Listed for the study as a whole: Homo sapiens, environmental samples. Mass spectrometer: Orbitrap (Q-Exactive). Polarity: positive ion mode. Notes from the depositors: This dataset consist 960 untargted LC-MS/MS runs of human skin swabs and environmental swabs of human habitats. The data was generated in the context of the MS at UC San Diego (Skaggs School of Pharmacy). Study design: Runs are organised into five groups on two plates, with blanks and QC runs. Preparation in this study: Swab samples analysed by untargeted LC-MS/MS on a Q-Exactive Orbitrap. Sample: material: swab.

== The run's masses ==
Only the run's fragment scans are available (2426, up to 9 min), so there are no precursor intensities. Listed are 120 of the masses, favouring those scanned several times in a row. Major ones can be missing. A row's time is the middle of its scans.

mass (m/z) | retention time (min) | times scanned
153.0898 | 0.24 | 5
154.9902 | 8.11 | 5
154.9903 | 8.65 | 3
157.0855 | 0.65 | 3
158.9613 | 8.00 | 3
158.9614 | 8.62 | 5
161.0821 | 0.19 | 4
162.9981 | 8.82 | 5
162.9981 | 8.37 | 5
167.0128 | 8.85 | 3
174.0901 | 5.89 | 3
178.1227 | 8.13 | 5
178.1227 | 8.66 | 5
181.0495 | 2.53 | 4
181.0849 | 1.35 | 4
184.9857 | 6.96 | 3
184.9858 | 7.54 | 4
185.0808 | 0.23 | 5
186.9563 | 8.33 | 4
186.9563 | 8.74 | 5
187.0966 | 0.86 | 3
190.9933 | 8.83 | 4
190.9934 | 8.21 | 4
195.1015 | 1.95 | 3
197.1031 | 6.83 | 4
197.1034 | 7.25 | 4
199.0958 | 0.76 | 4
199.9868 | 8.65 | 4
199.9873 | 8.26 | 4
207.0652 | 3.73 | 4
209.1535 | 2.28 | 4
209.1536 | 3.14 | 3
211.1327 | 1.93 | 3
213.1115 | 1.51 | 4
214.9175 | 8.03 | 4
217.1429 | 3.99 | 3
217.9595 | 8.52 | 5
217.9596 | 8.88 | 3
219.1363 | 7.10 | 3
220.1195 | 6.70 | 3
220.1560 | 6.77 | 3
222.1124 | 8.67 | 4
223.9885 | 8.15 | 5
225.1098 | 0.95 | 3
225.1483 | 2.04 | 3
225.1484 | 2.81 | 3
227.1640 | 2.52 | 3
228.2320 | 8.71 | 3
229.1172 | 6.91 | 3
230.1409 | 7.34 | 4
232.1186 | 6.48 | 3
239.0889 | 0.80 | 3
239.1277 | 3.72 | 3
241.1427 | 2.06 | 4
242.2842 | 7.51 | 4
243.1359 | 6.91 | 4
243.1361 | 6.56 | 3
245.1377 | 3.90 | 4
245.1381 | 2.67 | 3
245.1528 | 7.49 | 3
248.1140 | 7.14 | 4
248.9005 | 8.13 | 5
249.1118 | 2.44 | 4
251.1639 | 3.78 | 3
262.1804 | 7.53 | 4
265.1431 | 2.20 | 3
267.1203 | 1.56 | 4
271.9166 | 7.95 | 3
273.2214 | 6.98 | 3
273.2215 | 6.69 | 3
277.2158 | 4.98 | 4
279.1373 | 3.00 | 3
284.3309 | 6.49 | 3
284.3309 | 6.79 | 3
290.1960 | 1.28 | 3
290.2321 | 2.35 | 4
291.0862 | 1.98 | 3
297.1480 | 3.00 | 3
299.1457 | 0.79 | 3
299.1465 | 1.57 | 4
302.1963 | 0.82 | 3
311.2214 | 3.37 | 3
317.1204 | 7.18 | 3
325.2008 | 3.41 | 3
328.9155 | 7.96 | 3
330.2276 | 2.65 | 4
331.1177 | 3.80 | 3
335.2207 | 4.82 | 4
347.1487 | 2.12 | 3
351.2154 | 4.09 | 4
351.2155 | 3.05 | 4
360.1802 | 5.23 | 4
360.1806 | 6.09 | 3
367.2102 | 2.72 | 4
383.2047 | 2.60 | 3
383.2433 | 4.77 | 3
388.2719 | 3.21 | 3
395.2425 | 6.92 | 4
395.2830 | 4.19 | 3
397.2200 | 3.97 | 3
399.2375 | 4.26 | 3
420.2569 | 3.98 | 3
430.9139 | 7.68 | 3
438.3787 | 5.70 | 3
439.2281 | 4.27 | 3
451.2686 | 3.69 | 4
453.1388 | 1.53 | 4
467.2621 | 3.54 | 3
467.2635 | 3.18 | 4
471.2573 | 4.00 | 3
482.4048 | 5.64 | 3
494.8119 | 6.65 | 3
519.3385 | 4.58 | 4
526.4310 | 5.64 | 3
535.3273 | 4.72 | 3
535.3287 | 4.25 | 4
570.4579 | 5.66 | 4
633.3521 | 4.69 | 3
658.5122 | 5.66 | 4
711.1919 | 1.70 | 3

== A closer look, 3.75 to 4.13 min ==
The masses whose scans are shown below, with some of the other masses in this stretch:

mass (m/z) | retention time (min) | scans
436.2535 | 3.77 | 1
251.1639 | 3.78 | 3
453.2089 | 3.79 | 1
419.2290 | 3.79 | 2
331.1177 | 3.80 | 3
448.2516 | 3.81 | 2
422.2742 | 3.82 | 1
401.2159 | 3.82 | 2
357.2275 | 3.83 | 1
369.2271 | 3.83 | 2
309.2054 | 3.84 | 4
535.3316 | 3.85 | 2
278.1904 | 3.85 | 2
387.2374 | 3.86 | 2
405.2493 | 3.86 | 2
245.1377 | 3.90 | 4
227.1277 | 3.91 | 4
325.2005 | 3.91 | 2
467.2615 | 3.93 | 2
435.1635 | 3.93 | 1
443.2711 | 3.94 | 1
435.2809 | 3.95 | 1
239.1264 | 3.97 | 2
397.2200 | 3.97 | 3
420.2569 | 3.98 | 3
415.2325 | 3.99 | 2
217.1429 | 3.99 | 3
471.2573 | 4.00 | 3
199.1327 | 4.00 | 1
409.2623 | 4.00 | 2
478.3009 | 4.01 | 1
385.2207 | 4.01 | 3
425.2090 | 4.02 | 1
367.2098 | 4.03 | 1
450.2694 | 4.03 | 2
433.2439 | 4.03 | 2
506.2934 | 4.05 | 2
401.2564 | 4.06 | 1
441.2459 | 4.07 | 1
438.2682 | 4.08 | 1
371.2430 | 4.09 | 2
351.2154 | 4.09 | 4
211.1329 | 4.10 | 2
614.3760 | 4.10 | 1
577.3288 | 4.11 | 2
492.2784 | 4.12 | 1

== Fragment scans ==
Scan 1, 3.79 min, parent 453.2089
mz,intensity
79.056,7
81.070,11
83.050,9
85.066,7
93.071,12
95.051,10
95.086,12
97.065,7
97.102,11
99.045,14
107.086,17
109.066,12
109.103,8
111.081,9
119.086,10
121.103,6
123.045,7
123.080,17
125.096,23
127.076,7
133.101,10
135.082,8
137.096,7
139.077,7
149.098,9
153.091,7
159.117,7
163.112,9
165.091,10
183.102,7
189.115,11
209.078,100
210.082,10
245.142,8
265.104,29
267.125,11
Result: Small ions: 163.112 C11H15O+, 159.117 C12H15+, 137.096 C9H13O+, 133.101 C10H13+, 127.076 C7H11O2+, 119.086 C9H11+, 111.081 C7H11O+, 107.086 C8H11+, 99.045 C5H7O2+, 97.102 C7H13+, 97.065 C6H9O+, 95.086 C7H11+, 83.050 C5H7O+, 81.070 C6H9+.

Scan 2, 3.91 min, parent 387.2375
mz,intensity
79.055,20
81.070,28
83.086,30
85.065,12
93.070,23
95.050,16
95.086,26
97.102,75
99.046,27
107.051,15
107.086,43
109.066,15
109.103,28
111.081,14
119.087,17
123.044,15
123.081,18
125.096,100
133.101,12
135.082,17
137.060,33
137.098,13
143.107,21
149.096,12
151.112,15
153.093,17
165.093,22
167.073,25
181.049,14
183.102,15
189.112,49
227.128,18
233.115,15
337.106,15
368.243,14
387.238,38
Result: Ion formula C20H35O7+; adduct and structure open. (p = 0.97).
Fragment ions:
79.055 = C6H7+
81.070 = C6H9+
83.086 = C6H11+
85.065 = C5H9O+
93.070 = C7H9+
95.050 = C6H7O+
95.086 = C7H11+
97.102 = C7H13+
107.086 = C8H11+
111.081 = C7H11O+
123.044 = C7H7O2+
133.101 = C10H13+
137.060 = C8H9O2+
143.107 = C8H15O2+
149.096 = C10H13O+
151.112 = C10H15O+
181.049 = C9H9O4+
183.102 = C10H15O3+
189.112 = C9H17O4+
227.128 = C12H19O4+
387.238 = precursor

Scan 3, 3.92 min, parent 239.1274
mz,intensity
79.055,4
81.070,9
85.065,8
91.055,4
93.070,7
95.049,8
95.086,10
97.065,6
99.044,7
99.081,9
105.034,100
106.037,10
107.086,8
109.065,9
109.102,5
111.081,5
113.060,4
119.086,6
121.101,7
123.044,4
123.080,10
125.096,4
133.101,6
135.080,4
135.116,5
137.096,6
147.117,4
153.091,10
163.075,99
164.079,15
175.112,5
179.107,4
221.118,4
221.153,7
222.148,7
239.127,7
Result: Likely formula C13H18O4 ([M+H]+, ion C13H19O4+). (p = 0.96). Class: Benzene and substituted derivatives.
Structure candidates for C13H18O4 [M+H]+, most likely first:
1-(2-hydroxypropoxy)propan-2-yl benzoate, CC(O)COCC(C)OC(=O)c1ccccc1 7%
2-(2-hydroxypropoxy)propyl benzoate, CC(O)COC(C)COC(=O)c1ccccc1 3%
something else 90%
Fragment ions:
79.055 = C6H7+
81.070 = C6H9+
85.065 = C5H9O+
91.055 = C7H7+
93.070 = C7H9+
95.049 = C6H7O+
95.086 = C7H11+
97.065 = C6H9O+
99.044 = C5H7O2+
99.081 = C6H11O+
105.034 = C7H5O+
107.086 = C8H11+
109.065 = C7H9O+
109.102 = C8H13+
111.081 = C7H11O+
113.060 = C6H9O2+
119.086 = C9H11+
121.101 = C9H13+
123.044 = C7H7O2+
133.101 = C10H13+
135.116 = C10H15+
137.096 = C9H13O+
147.117 = C11H15+
153.091 = C9H13O2+
163.075 = C10H11O2+
175.112 = C12H15O+
179.107 = C11H15O2+
221.118 = C13H17O3+
239.127 = precursor

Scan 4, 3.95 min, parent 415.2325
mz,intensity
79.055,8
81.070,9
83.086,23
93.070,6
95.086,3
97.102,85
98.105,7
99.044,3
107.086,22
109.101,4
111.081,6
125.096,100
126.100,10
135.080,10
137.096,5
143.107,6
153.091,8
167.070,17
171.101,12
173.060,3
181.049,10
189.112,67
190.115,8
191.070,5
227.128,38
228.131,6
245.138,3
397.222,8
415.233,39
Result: Ion formula C21H35O8+; adduct and structure open. (p = 0.94).
Fragment ions:
79.055 = C6H7+
81.070 = C6H9+
83.086 = C6H11+
93.070 = C7H9+
97.102 = C7H13+
107.086 = C8H11+
109.101 = C8H13+
111.081 = C7H11O+
137.096 = C9H13O+
143.107 = C8H15O2+
153.091 = C9H13O2+
167.070 = C9H11O3+
171.101 = C9H15O3+
181.049 = C9H9O4+
189.112 = C9H17O4+
191.070 = C11H11O3+
227.128 = C12H19O4+
397.222 = C21H33O7+
415.233 = precursor

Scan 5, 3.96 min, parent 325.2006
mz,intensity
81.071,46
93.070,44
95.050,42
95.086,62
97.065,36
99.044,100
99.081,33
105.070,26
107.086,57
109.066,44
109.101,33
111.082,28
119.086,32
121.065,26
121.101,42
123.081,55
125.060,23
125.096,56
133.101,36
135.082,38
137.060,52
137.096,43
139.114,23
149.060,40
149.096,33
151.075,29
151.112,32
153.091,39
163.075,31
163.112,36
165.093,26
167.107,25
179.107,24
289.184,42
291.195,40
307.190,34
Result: Likely formula C18H28O5 ([M+H]+, ion C18H29O5+). (p = 0.88).
Structure candidates for C18H28O5 [M+H]+, most likely first:
Hymeglusin, CC(=CC(=O)O)C=C(C)CC(C)CCCCC1OC(=O)C1CO 9%
CC12CC3OCCCC3OC1CC1OC3CCCOC3CC1O2 5%
something else 86%
Fragment ions:
81.071 = C6H9+
93.070 = C7H9+
95.050 = C6H7O+
95.086 = C7H11+
97.065 = C6H9O+
99.044 = C5H7O2+
99.081 = C6H11O+
105.070 = C8H9+
107.086 = C8H11+
109.101 = C8H13+
119.086 = C9H11+
121.065 = C8H9O+
121.101 = C9H13+
125.060 = C7H9O2+
133.101 = C10H13+
137.060 = C8H9O2+
137.096 = C9H13O+
149.060 = C9H9O2+
149.096 = C10H13O+
151.075 = C9H11O2+
151.112 = C10H15O+
153.091 = C9H13O2+
163.075 = C10H11O2+
163.112 = C11H15O+
167.107 = C10H15O2+
179.107 = C11H15O2+
307.190 = C18H27O4+

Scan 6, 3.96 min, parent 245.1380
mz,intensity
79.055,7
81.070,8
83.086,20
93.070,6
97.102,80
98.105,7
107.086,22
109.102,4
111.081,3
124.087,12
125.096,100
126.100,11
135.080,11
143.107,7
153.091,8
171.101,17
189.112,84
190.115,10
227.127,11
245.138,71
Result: Level 3: related to the [M+H]+ ion of Diethyl 2-methyl-3-oxosuccinate, CCOC(=O)C(=O)C(C)C(=O)OCC, with +C3H6 (+42.0470 Da). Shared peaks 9, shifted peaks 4. Ion C12H21O5+, neutral C12H20O5. The scaffold is a hypothesis.
Fragment ions:
79.055 = C6H7+
81.070 = C6H9+
83.086 = C6H11+
93.070 = C7H9+
97.102 = C7H13+
107.086 = C8H11+
109.102 = C8H13+
111.081 = C7H11O+
153.091 = C9H13O2+
171.101 = C9H15O3+
189.112 = C9H17O4+
245.138 = precursor

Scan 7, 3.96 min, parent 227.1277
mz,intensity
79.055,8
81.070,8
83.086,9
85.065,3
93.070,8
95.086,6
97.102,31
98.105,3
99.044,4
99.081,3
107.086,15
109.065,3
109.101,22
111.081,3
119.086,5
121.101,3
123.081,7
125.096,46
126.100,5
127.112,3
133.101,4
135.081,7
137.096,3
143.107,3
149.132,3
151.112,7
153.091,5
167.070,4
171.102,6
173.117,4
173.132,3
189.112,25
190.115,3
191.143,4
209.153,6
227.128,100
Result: Ion formula C12H19O4+; adduct and structure open. May be an in-source fragment. (p = 0.99).
Fragment ions:
79.055 = C6H7+
81.070 = C6H9+
83.086 = C6H11+
85.065 = C5H9O+
93.070 = C7H9+
95.086 = C7H11+
97.102 = C7H13+
99.044 = C5H7O2+
99.081 = C6H11O+
107.086 = C8H11+
109.065 = C7H9O+
109.101 = C8H13+
111.081 = C7H11O+
119.086 = C9H11+
121.101 = C9H13+
127.112 = C8H15O+
133.101 = C10H13+
137.096 = C9H13O+
143.107 = C8H15O2+
149.132 = C11H17+
151.112 = C10H15O+
153.091 = C9H13O2+
167.070 = C9H11O3+
171.102 = C9H15O3+
173.117 = C9H17O3+
189.112 = C9H17O4+
227.128 = precursor

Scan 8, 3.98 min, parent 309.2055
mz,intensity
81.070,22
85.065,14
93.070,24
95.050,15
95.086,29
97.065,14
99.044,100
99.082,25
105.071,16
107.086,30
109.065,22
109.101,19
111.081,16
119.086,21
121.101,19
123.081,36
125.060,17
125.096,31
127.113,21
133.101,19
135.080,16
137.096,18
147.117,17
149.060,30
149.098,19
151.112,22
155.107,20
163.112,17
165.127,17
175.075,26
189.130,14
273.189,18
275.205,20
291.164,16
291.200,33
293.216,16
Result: Ion formula C18H29O4+; adduct and structure open. (p = 1.00).
Fragment ions:
81.070 = C6H9+
85.065 = C5H9O+
93.070 = C7H9+
95.050 = C6H7O+
95.086 = C7H11+
97.065 = C6H9O+
99.044 = C5H7O2+
107.086 = C8H11+
109.065 = C7H9O+
109.101 = C8H13+
111.081 = C7H11O+
119.086 = C9H11+
121.101 = C9H13+
125.060 = C7H9O2+
133.101 = C10H13+
137.096 = C9H13O+
147.117 = C11H15+
149.060 = C9H9O2+
151.112 = C10H15O+
155.107 = C9H15O2+
163.112 = C11H15O+
165.127 = C11H17O+

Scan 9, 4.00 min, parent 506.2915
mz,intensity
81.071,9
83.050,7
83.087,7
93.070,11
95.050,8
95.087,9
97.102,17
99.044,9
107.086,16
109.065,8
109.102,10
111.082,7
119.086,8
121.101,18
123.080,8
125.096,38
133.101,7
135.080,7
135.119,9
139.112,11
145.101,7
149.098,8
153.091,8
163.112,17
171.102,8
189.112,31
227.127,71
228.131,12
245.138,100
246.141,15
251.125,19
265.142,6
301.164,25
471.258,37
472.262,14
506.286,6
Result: Small ions: 171.102 C9H15O3+, 145.101 C11H13+, 139.112 C9H15O+, 133.101 C10H13+, 121.101 C9H13+, 119.086 C9H11+, 109.102 C8H13+, 109.065 C7H9O+, 107.086 C8H11+, 99.044 C5H7O2+, 97.102 C7H13+, 95.050 C6H7O+, 93.070 C7H9+, 83.050 C5H7O+.

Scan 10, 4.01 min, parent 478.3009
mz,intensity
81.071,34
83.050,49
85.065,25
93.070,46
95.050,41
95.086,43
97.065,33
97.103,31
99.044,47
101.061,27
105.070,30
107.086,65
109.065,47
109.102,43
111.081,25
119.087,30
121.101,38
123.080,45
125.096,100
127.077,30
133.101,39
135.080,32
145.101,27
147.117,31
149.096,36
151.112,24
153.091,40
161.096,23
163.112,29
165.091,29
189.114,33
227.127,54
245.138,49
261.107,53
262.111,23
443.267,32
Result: Tentative composition C23H44NO9+. (p = 0.58).
Fragment ions:
81.071 = C6H9+
83.050 = C5H7O+
85.065 = C5H9O+
93.070 = C7H9+
95.050 = C6H7O+
95.086 = C7H11+
97.065 = C6H9O+
99.044 = C5H7O2+
105.070 = C8H9+
107.086 = C8H11+
109.065 = C7H9O+
109.102 = C8H13+
111.081 = C7H11O+
121.101 = C9H13+
133.101 = C10H13+
145.101 = C11H13+
147.117 = C11H15+
149.096 = C10H13O+
151.112 = C10H15O+
153.091 = C9H13O2+
161.096 = C11H13O+
163.112 = C11H15O+
165.091 = C10H13O2+
189.114 = C12H15NO+•
227.127 = C12H19O4+
245.138 = C12H21O5+

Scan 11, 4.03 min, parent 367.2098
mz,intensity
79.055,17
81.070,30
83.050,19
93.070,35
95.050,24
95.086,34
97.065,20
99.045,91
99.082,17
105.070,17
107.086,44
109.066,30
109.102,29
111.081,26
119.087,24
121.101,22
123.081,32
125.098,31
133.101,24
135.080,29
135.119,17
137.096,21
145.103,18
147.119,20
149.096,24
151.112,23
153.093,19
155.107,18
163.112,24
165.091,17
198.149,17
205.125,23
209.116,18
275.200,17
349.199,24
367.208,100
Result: Losses from the precursor: H2O to 349.199. Small ions: 163.112 C11H15O+, 155.107 C9H15O2+, 151.112 C10H15O+, 149.096 C10H13O+, 137.096 C9H13O+, 133.101 C10H13+, 121.101 C9H13+, 111.081 C7H11O+, 109.102 C8H13+, 107.086 C8H11+, 105.070 C8H9+, 99.045 C5H7O2+, 97.065 C6H9O+, 95.086 C7H11+, 95.050 C6H7O+, 93.070 C7H9+, 83.050 C5H7O+, 81.070 C6H9+, 79.055 C6H7+.

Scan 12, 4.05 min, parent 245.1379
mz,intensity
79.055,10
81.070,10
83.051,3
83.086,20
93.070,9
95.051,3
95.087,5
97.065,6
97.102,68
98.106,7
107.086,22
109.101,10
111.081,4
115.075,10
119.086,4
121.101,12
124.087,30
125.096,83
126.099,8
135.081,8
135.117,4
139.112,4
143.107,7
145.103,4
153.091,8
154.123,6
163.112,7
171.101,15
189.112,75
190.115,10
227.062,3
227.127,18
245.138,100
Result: Ion formula C12H21O5+; adduct and structure open. (p = 0.99).
Fragment ions:
79.055 = C6H7+
81.070 = C6H9+
83.086 = C6H11+
93.070 = C7H9+
97.065 = C6H9O+
97.102 = C7H13+
107.086 = C8H11+
109.101 = C8H13+
111.081 = C7H11O+
115.075 = C6H11O2+
119.086 = C9H11+
121.101 = C9H13+
135.117 = C10H15+
139.112 = C9H15O+
143.107 = C8H15O2+
153.091 = C9H13O2+
163.112 = C11H15O+
171.101 = C9H15O3+
189.112 = C9H17O4+
227.127 = C12H19O4+
245.138 = precursor

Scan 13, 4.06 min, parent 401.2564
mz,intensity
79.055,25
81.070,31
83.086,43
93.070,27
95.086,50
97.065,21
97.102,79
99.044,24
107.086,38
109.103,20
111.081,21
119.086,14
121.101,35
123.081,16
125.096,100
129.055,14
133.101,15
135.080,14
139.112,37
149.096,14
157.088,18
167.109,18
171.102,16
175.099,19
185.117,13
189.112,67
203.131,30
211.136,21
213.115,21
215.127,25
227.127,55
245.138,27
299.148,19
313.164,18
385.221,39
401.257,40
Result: Small ions: 171.102 C9H15O3+, 149.096 C10H13O+, 139.112 C9H15O+, 133.101 C10H13+, 129.055 C6H9O3+, 121.101 C9H13+, 119.086 C9H11+, 111.081 C7H11O+, 107.086 C8H11+, 99.044 C5H7O2+, 97.102 C7H13+, 97.065 C6H9O+, 95.086 C7H11+, 93.070 C7H9+, 83.086 C6H11+, 81.070 C6H9+, 79.055 C6H7+.

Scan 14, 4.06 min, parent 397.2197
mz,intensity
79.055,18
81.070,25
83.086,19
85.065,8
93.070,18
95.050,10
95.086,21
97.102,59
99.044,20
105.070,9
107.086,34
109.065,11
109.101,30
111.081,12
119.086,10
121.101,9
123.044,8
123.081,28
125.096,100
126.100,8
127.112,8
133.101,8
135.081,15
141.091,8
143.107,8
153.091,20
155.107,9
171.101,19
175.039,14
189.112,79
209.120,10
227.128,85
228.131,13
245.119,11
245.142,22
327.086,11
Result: Ranked ion formulas (unconfirmed): C19H34NaO7+ 0.25. Small ions: 155.107 C9H15O2+, 143.107 C8H15O2+, 141.091 C8H13O2+, 133.101 C10H13+, 127.112 C8H15O+, 123.044 C7H7O2+, 121.101 C9H13+, 119.086 C9H11+, 111.081 C7H11O+, 109.101 C8H13+, 109.065 C7H9O+, 107.086 C8H11+, 105.070 C8H9+, 99.044 C5H7O2+, 97.102 C7H13+, 95.086 C7H11+, 95.050 C6H7O+, 93.070 C7H9+, 85.065 C5H9O+, 83.086 C6H11+, 81.070 C6H9+, 79.055 C6H7+.

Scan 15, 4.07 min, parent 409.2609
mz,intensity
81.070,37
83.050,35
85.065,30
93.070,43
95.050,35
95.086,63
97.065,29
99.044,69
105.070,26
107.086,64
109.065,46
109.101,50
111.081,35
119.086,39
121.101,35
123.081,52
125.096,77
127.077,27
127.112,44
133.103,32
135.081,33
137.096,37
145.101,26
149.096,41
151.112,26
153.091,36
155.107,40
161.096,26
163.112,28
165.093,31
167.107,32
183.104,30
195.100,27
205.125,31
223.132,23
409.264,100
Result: Ranked ion formulas (unconfirmed): C20H41O6S+ 0.74. The first would be C20H40O6S as [M+H]+. Assuming C20H41O6S+: fragment formulas: 223.132 C13H19O3+, 205.125 C10H21O2S+, 167.107 C10H15O2+, 163.112 C11H15O+, 161.096 C11H13O+, 155.107 C9H15O2+, 153.091 C9H13O2+, 151.112 C10H15O+, 149.096 C10H13O+, 145.101 C11H13+, 137.096 C9H13O+, 127.112 C8H15O+, 121.101 C9H13+, 119.086 C9H11+, 111.081 C7H11O+, 109.101 C8H13+, 109.065 C7H9O+, 107.086 C8H11+, 105.070 C8H9+, 99.044 C5H7O2+, 97.065 C6H9O+, 95.086 C7H11+, 95.050 C6H7O+, 93.070 C7H9+, 85.065 C5H9O+, 83.050 C5H7O+, 81.070 C6H9+.

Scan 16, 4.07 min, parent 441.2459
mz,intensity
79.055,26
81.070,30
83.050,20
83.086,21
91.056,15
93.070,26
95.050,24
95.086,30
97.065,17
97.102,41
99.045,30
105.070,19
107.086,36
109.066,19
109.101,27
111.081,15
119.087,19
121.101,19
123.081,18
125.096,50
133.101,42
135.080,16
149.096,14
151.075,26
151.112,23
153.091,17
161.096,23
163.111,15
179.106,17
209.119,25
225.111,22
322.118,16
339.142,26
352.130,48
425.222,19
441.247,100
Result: Small ions: 151.112 C10H15O+, 149.096 C10H13O+, 133.101 C10H13+, 121.101 C9H13+, 111.081 C7H11O+, 109.101 C8H13+, 107.086 C8H11+, 105.070 C8H9+, 99.045 C5H7O2+, 97.102 C7H13+, 97.065 C6H9O+, 95.086 C7H11+, 95.050 C6H7O+, 93.070 C7H9+, 83.086 C6H11+, 83.050 C5H7O+, 81.070 C6H9+, 79.055 C6H7+.

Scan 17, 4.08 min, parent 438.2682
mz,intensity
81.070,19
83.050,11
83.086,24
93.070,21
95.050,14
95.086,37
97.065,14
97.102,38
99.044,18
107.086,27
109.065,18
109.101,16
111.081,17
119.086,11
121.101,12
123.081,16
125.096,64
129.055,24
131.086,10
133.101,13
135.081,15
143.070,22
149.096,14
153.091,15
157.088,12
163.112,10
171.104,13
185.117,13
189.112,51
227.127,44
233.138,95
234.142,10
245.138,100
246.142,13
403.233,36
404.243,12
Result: Ranked ion formulas (unconfirmed): C20H40NO9+ 0.36. Small ions: 163.112 C11H15O+, 149.096 C10H13O+, 143.070 C7H11O3+, 133.101 C10H13+, 131.086 C10H11+, 129.055 C6H9O3+, 121.101 C9H13+, 119.086 C9H11+, 111.081 C7H11O+, 109.101 C8H13+, 109.065 C7H9O+, 107.086 C8H11+, 99.044 C5H7O2+, 97.102 C7H13+, 97.065 C6H9O+, 95.086 C7H11+, 95.050 C6H7O+, 93.070 C7H9+, 83.086 C6H11+, 83.050 C5H7O+, 81.070 C6H9+.

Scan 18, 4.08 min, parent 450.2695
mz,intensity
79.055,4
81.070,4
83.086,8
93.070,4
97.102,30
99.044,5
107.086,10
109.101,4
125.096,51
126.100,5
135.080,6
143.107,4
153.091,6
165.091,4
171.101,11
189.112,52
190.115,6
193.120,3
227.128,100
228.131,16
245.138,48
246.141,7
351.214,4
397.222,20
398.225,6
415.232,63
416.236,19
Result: Tentative composition C21H40NO9+.
Fragment ions:
81.070 = C6H9+
83.086 = C6H11+
93.070 = C7H9+
97.102 = C7H13+
99.044 = C5H7O2+
107.086 = C8H11+
109.101 = C8H13+
153.091 = C9H13O2+
171.101 = C9H15O3+
189.112 = C9H17O4+
227.128 = C12H19O4+
245.138 = C12H21O5+
397.222 = C21H33O7+
415.232 = C21H35O8+

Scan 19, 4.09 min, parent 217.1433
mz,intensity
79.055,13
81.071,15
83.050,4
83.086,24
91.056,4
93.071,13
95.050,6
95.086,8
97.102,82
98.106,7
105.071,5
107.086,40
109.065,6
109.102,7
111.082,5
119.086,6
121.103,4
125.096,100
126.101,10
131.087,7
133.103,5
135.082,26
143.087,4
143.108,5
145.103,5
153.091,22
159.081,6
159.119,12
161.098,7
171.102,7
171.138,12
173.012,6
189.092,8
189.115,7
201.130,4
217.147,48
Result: Ion formula C11H21O4+; adduct and structure open. (p = 1.00).
Fragment ions:
79.055 = C6H7+
81.071 = C6H9+
83.086 = C6H11+
95.050 = C6H7O+
95.086 = C7H11+
97.102 = C7H13+
107.086 = C8H11+
109.065 = C7H9O+
109.102 = C8H13+
119.086 = C9H11+
153.091 = C9H13O2+
171.102 = C9H15O3+
171.138 = C10H19O2+

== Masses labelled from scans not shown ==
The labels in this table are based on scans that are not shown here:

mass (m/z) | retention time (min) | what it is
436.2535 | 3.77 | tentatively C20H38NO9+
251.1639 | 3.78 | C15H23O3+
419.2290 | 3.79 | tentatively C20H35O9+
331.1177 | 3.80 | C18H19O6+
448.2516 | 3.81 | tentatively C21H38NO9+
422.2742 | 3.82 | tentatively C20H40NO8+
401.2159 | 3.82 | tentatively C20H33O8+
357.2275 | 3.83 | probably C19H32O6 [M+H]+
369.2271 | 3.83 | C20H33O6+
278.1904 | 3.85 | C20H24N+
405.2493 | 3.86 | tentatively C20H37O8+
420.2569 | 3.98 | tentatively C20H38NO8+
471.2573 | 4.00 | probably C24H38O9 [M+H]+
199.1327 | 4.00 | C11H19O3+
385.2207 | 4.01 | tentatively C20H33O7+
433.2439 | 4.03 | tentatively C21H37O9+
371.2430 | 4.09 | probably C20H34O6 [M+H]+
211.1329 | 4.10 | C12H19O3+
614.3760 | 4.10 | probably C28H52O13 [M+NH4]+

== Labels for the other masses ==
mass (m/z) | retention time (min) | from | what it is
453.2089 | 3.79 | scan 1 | not assigned
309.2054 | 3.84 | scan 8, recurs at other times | C18H29O4+ (perhaps background, or a peak's tail)
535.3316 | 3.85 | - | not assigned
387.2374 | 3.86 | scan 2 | C20H35O7+
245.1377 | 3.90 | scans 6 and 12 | probably C12H20O5 [M+H]+
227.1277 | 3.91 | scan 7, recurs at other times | C12H19O4+ (perhaps background, or a peak's tail)
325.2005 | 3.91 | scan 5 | probably C18H28O5 [M+H]+
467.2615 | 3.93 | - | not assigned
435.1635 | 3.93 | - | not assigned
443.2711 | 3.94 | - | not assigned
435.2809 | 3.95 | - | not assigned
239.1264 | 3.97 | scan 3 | probably C13H18O4 [M+H]+
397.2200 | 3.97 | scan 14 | not assigned
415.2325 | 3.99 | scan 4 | C21H35O8+
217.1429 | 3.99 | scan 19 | C11H21O4+
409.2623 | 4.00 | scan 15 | not assigned
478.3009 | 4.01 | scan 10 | tentatively C23H44NO9+
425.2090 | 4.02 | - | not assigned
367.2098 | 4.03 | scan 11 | not assigned
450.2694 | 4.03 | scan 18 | tentatively C21H40NO9+
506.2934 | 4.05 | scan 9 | not assigned
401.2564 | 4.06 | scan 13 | not assigned
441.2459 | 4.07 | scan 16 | not assigned
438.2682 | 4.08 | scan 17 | not assigned
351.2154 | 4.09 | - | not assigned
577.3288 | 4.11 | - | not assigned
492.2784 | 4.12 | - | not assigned